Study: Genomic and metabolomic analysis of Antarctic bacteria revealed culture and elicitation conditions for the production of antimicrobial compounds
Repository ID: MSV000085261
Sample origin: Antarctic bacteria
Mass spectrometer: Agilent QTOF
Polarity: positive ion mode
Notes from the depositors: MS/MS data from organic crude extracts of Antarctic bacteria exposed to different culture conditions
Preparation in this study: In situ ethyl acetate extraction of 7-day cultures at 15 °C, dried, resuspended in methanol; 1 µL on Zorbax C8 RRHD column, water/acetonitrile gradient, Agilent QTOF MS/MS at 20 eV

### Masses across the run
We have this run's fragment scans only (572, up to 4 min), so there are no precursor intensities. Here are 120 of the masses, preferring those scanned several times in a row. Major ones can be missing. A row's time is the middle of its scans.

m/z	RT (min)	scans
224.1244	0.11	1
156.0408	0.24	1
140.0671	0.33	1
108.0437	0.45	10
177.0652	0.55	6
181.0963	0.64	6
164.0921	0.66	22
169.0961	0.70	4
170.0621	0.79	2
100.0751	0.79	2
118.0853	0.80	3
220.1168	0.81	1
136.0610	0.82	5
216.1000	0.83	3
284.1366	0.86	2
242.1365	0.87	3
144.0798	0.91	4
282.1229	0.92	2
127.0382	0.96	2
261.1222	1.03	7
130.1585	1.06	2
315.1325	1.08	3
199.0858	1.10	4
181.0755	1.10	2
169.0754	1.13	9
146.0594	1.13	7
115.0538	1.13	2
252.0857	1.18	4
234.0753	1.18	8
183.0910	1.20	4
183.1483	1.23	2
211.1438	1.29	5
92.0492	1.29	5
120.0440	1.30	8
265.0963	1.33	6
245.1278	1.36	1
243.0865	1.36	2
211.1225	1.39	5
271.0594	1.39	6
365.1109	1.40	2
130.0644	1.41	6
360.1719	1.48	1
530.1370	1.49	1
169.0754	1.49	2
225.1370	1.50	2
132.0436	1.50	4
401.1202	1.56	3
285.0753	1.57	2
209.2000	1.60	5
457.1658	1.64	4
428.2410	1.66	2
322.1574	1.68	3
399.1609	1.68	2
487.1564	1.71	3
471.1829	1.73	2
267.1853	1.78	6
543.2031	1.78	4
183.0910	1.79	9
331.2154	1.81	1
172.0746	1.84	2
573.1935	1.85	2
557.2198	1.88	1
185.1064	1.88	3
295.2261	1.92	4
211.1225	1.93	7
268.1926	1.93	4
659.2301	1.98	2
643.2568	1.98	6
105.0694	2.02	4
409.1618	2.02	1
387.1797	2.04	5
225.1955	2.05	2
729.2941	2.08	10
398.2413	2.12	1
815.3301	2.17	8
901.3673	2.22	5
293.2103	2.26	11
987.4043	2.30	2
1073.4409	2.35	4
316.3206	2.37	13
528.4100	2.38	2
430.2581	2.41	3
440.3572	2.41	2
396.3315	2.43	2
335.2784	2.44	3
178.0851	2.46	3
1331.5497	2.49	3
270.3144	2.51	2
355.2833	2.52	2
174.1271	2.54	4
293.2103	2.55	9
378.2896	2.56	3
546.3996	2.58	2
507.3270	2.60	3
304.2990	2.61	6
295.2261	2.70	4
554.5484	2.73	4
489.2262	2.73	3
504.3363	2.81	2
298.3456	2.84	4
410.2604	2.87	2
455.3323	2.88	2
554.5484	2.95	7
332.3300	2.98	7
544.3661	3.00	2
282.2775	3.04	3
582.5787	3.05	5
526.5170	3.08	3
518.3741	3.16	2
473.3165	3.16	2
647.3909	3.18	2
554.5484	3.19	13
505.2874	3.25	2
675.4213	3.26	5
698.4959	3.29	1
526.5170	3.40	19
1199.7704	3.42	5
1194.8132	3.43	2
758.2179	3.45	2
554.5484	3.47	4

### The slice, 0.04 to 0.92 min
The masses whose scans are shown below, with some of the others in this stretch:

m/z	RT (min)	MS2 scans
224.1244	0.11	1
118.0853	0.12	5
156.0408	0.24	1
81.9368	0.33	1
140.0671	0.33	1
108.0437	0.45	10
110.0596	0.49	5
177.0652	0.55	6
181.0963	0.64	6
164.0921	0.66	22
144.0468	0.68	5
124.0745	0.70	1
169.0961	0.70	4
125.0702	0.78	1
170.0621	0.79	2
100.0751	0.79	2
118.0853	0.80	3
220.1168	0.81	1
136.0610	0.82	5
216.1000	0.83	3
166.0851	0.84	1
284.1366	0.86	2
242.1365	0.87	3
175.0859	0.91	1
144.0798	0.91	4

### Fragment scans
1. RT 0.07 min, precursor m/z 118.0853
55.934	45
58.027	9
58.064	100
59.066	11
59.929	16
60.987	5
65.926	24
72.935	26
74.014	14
Ion formula C5H12NO2+; adduct and structure open. Some main peaks are unassigned, so the spectrum may be mixed.

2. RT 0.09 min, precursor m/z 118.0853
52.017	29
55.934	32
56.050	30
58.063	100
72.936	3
Ion formula C5H12NO2+; adduct and structure open. Some main peaks are unassigned, so the spectrum may be mixed.

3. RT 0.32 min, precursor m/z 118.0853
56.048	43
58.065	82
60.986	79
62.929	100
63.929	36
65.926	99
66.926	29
Ion formula C5H12NO2+; adduct and structure open. Some main peaks are unassigned, so the spectrum may be mixed.

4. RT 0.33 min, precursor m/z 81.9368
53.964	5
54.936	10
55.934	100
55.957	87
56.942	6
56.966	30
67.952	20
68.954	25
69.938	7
Reads as inorganic or metal-containing ion.

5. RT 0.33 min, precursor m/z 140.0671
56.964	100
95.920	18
Ion formula C5H11NNaO2+; adduct and structure open. Another ion of the same compound would help confirm this. Some main peaks are unassigned, so the spectrum may be mixed.

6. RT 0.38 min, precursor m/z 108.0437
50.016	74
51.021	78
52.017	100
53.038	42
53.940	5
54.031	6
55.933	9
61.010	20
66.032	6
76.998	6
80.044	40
Likely formula C6H5NO ([M+H]+, ion C6H6NO+). A better scan would help confirm this.
Peaks: m/z 52.017 C3H2N+ (loss of C3H4O); m/z 53.038 C4H5+ (loss of C2HNO)
Chance of each structure for C6H5NO [M+H]+: 5-methylidenepyridin-2-one, C=C1C=CC(=O)N=C1, p=0.08; 3-methylidenepyridin-2-one, C=C1C=CC=NC1=O, p=0.04; 1,4-benzoquinone imine, N=C1C=CC(=O)C=C1, p=0.03; something else, p=0.85

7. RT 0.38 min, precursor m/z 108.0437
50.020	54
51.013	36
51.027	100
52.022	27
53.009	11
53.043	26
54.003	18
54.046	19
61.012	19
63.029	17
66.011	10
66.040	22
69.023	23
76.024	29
Ion formula C6H6NO+; adduct and structure open. A better scan would help confirm this. Some main peaks are unassigned, so the spectrum may be mixed.

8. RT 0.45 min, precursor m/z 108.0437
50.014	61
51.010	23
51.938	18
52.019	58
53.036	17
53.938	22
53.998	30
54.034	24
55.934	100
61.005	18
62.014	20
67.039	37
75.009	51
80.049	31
Ion formula probably C6H6NO+.
Peaks: m/z 52.019 C3H2N+ (loss of C3H4O); m/z 53.998 C2NO+ (loss of C4H6); m/z 54.034 C3H4N+ (loss of C3H2O); m/z 80.049 C5H6N+ (loss of CO)

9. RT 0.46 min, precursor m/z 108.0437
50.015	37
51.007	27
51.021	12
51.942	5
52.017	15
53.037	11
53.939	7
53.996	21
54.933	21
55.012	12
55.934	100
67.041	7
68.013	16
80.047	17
Likely formula C6H5NO ([M+H]+, ion C6H6NO+). Some main peaks are unassigned, so the spectrum may be mixed.

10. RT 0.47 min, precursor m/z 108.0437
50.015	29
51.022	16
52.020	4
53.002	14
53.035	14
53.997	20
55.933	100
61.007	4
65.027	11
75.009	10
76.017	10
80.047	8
Likely formula C6H5NO ([M+H]+, ion C6H6NO+). Some main peaks are unassigned, so the spectrum may be mixed.

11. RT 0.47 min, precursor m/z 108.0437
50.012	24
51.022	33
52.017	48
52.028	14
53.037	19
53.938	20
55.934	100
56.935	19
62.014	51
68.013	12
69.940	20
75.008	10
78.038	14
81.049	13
Ion formula C6H6NO+; adduct and structure open. A better scan would help confirm this. Some main peaks are unassigned, so the spectrum may be mixed.

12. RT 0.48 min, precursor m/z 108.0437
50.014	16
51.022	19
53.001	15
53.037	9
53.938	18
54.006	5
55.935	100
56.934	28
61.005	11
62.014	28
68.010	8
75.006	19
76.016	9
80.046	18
Ion formula C6H6NO+; adduct and structure open. A better scan would help confirm this. Some main peaks are unassigned, so the spectrum may be mixed.

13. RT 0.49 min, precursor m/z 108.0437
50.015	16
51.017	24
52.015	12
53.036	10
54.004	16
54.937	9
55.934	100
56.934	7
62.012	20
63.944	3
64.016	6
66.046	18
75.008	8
Ion formula C6H6NO+; adduct and structure open. A better scan would help confirm this. Some main peaks are unassigned, so the spectrum may be mixed.

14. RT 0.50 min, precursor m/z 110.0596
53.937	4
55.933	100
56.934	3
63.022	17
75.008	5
Ion formula probably C6H8NO+. Some main peaks are unassigned, so the spectrum may be mixed.

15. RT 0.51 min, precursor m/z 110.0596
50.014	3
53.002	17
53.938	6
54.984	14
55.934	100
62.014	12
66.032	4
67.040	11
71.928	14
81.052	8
Ion formula C6H8NO+; adduct and structure open. A better scan would help confirm this. Some main peaks are unassigned, so the spectrum may be mixed.

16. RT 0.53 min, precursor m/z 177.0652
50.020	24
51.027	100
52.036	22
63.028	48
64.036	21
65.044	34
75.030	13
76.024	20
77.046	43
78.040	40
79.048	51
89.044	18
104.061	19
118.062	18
Ion formula probably C9H9N2O2+. Some main peaks are unassigned, so the spectrum may be mixed.

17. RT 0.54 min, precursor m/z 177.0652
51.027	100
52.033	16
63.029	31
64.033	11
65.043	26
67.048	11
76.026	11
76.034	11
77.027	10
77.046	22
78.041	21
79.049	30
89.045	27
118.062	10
Ion formula probably C9H9N2O2+. Some main peaks are unassigned, so the spectrum may be mixed.

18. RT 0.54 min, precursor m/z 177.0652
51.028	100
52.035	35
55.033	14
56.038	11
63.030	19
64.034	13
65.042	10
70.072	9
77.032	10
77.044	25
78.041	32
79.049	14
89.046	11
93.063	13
Ion formula probably C9H9N2O2+. Some main peaks are unassigned, so the spectrum may be mixed.

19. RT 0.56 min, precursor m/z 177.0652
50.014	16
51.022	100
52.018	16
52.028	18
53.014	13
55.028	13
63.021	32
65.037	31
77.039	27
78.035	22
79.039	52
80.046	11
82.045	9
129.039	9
Likely formula C9H8N2O2 ([M+H]+, ion C9H9N2O2+). A better scan would help confirm this.
Peaks: m/z 51.022 C4H3+; m/z 52.018 C3H2N+; m/z 53.014 C2HN2+; m/z 55.028 C2H3N2+; m/z 65.037 C5H5+; m/z 77.039 C6H5+; m/z 78.035 C5H4N+ (loss of C4H5NO2)

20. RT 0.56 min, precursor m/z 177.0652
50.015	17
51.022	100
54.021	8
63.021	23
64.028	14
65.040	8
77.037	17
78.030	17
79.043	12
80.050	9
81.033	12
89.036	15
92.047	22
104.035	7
Ion formula probably C9H9N2O2+.
Peaks: m/z 51.022 C4H3+; m/z 65.040 C5H5+; m/z 77.037 C6H5+; m/z 80.050 C5H6N+ (loss of C4H3NO2); m/z 81.033 C5H5O+ (loss of C4H4N2O); m/z 89.036 C2H5N2O2+ (loss of C7H4)

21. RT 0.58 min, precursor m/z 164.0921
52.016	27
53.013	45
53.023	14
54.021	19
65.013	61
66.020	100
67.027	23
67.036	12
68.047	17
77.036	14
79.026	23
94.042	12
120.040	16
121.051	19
Tentatively 6-dimethylaminopurine, CN(C)c1ncnc2nc[nH]c12 (C7H9N5, [M+H]+).
Peaks: m/z 53.013 C2HN2+; m/z 65.013 C3HN2+ (loss of C4H9N3); m/z 67.027 C3H3N2+ (loss of C4H7N3); m/z 121.051 C5H5N4+ (loss of C2H5N)
Chance of each structure for C7H9N5 [M+H]+: 6-dimethylaminopurine, CN(C)c1ncnc2nc[nH]c12, p=0.68; N,N-dimethylpurin-9-amine, CN(C)n1cnc2cncnc21, p=0.05; something else, p=0.27

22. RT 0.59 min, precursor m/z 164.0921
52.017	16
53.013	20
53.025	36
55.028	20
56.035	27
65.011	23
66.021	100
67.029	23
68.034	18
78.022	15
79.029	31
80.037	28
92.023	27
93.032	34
Likely 6-dimethylaminopurine, CN(C)c1ncnc2nc[nH]c12 (C7H9N5, [M+H]+).
Peaks: m/z 52.017 C3H2N+; m/z 53.013 C2HN2+; m/z 55.028 C2H3N2+; m/z 67.029 C3H3N2+ (loss of C4H7N3); m/z 79.029 C4H3N2+ (loss of C3H7N3); m/z 92.023 C4H2N3+ (loss of C3H8N2)
Chance of each structure for C7H9N5 [M+H]+: 6-dimethylaminopurine, CN(C)c1ncnc2nc[nH]c12, p=0.86; something else, p=0.14

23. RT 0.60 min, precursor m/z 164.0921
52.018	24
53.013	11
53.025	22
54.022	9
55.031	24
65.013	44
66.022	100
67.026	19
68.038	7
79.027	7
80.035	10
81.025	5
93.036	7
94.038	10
Likely 6-dimethylaminopurine, CN(C)c1ncnc2nc[nH]c12 (C7H9N5, [M+H]+).
Peaks: m/z 52.018 C3H2N+; m/z 53.013 C2HN2+; m/z 65.013 C3HN2+ (loss of C4H9N3); m/z 94.038 C4H4N3+ (loss of C3H6N2)
Chance of each structure for C7H9N5 [M+H]+: 6-dimethylaminopurine, CN(C)c1ncnc2nc[nH]c12, p=0.87; something else, p=0.13

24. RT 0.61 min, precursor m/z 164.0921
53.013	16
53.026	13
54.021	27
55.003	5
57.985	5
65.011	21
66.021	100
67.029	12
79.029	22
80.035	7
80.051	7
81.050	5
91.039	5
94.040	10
Likely 6-dimethylaminopurine, CN(C)c1ncnc2nc[nH]c12 (C7H9N5, [M+H]+).
Peaks: m/z 53.013 C2HN2+; m/z 67.029 C3H3N2+ (loss of C4H7N3); m/z 79.029 C4H3N2+ (loss of C3H7N3); m/z 94.040 C4H4N3+ (loss of C3H6N2)
Chance of each structure for C7H9N5 [M+H]+: 6-dimethylaminopurine, CN(C)c1ncnc2nc[nH]c12, p=0.87; something else, p=0.13

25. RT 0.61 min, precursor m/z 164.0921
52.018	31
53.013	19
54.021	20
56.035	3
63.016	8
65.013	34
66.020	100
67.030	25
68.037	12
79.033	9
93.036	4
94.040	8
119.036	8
Likely 6-dimethylaminopurine, CN(C)c1ncnc2nc[nH]c12 (C7H9N5, [M+H]+).
Peaks: m/z 52.018 C3H2N+; m/z 53.013 C2HN2+; m/z 65.013 C3HN2+ (loss of C4H9N3); m/z 67.030 C3H3N2+ (loss of C4H7N3); m/z 94.040 C4H4N3+ (loss of C3H6N2); m/z 119.036 C5H3N4+ (loss of C2H7N)
Chance of each structure for C7H9N5 [M+H]+: 6-dimethylaminopurine, CN(C)c1ncnc2nc[nH]c12, p=0.86; something else, p=0.14

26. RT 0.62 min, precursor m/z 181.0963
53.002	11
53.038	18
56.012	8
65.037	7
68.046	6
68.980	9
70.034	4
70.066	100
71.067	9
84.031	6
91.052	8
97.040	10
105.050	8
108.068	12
Ion formula probably C9H13N2O2+.
Peaks: m/z 53.002 C3HO+; m/z 53.038 C4H5+; m/z 56.012 C2H2NO+; m/z 70.066 C4H8N+; m/z 97.040 C4H5N2O+ (loss of C5H8O)

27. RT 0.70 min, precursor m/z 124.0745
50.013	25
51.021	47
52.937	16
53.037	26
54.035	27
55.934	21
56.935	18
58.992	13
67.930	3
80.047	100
Ion formula C7H10NO+; adduct and structure open. A better scan would help confirm this. Some main peaks are unassigned, so the spectrum may be mixed.

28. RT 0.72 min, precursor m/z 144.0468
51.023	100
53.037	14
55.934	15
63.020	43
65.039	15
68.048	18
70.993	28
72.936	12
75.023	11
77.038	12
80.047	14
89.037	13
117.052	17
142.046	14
Ion formula probably C6H10NOS+.
Peaks: m/z 51.023 C4H3+ (loss of C2H7NOS); m/z 53.037 C4H5+ (loss of C2H5NOS); m/z 65.039 C5H5+ (loss of CH5NOS); m/z 68.048 C4H6N+ (loss of C2H4OS); m/z 70.993 C3H3S+ (loss of C3H7NO); m/z 77.038 C6H5+

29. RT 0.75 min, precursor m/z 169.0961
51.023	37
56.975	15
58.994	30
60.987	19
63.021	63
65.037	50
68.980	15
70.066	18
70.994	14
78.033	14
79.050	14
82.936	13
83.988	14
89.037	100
Likely formula C8H12N2O2 ([M+H]+, ion C8H13N2O2+).
Peaks: m/z 51.023 C4H3+; m/z 63.021 C5H3+; m/z 70.066 C4H8N+ (loss of C4H5NO2); m/z 78.033 C5H4N+ (loss of C3H9NO2); m/z 89.037 C7H5+

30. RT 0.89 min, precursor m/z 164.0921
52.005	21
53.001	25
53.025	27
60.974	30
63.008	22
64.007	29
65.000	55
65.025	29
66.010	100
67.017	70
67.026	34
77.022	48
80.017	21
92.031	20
Ion formula C7H10N5+; adduct and structure open. A better scan would help confirm this. Some main peaks are unassigned, so the spectrum may be mixed.

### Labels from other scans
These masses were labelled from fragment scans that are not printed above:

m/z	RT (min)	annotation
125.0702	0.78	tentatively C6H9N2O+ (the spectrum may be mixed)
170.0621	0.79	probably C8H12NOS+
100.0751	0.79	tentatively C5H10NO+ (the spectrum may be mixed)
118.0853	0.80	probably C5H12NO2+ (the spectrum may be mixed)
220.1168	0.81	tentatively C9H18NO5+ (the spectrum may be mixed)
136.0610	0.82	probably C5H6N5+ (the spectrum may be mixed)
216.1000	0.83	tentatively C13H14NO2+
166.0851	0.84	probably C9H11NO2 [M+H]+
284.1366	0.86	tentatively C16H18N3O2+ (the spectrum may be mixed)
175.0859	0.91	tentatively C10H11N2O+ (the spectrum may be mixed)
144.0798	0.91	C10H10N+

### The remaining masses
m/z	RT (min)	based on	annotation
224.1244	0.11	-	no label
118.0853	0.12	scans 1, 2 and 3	probably C5H12NO2+ (the spectrum may be mixed)
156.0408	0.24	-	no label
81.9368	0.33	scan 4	probably an inorganic or metal-containing ion
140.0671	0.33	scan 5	probably C5H11NNaO2+ (the spectrum may be mixed)
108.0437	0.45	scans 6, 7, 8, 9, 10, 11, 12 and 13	probably C6H5NO [M+H]+
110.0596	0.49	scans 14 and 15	tentatively C6H8NO+ (the spectrum may be mixed)
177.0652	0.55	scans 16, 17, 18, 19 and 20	probably C9H8N2O2 [M+H]+
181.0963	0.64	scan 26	tentatively C9H13N2O2+
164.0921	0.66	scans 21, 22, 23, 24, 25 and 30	likely 6-dimethylaminopurine, C7H9N5 [M+H]+
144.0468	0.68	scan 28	tentatively C6H10NOS+
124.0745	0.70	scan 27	probably C7H10NO+ (the spectrum may be mixed)
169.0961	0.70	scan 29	probably C8H12N2O2 [M+H]+
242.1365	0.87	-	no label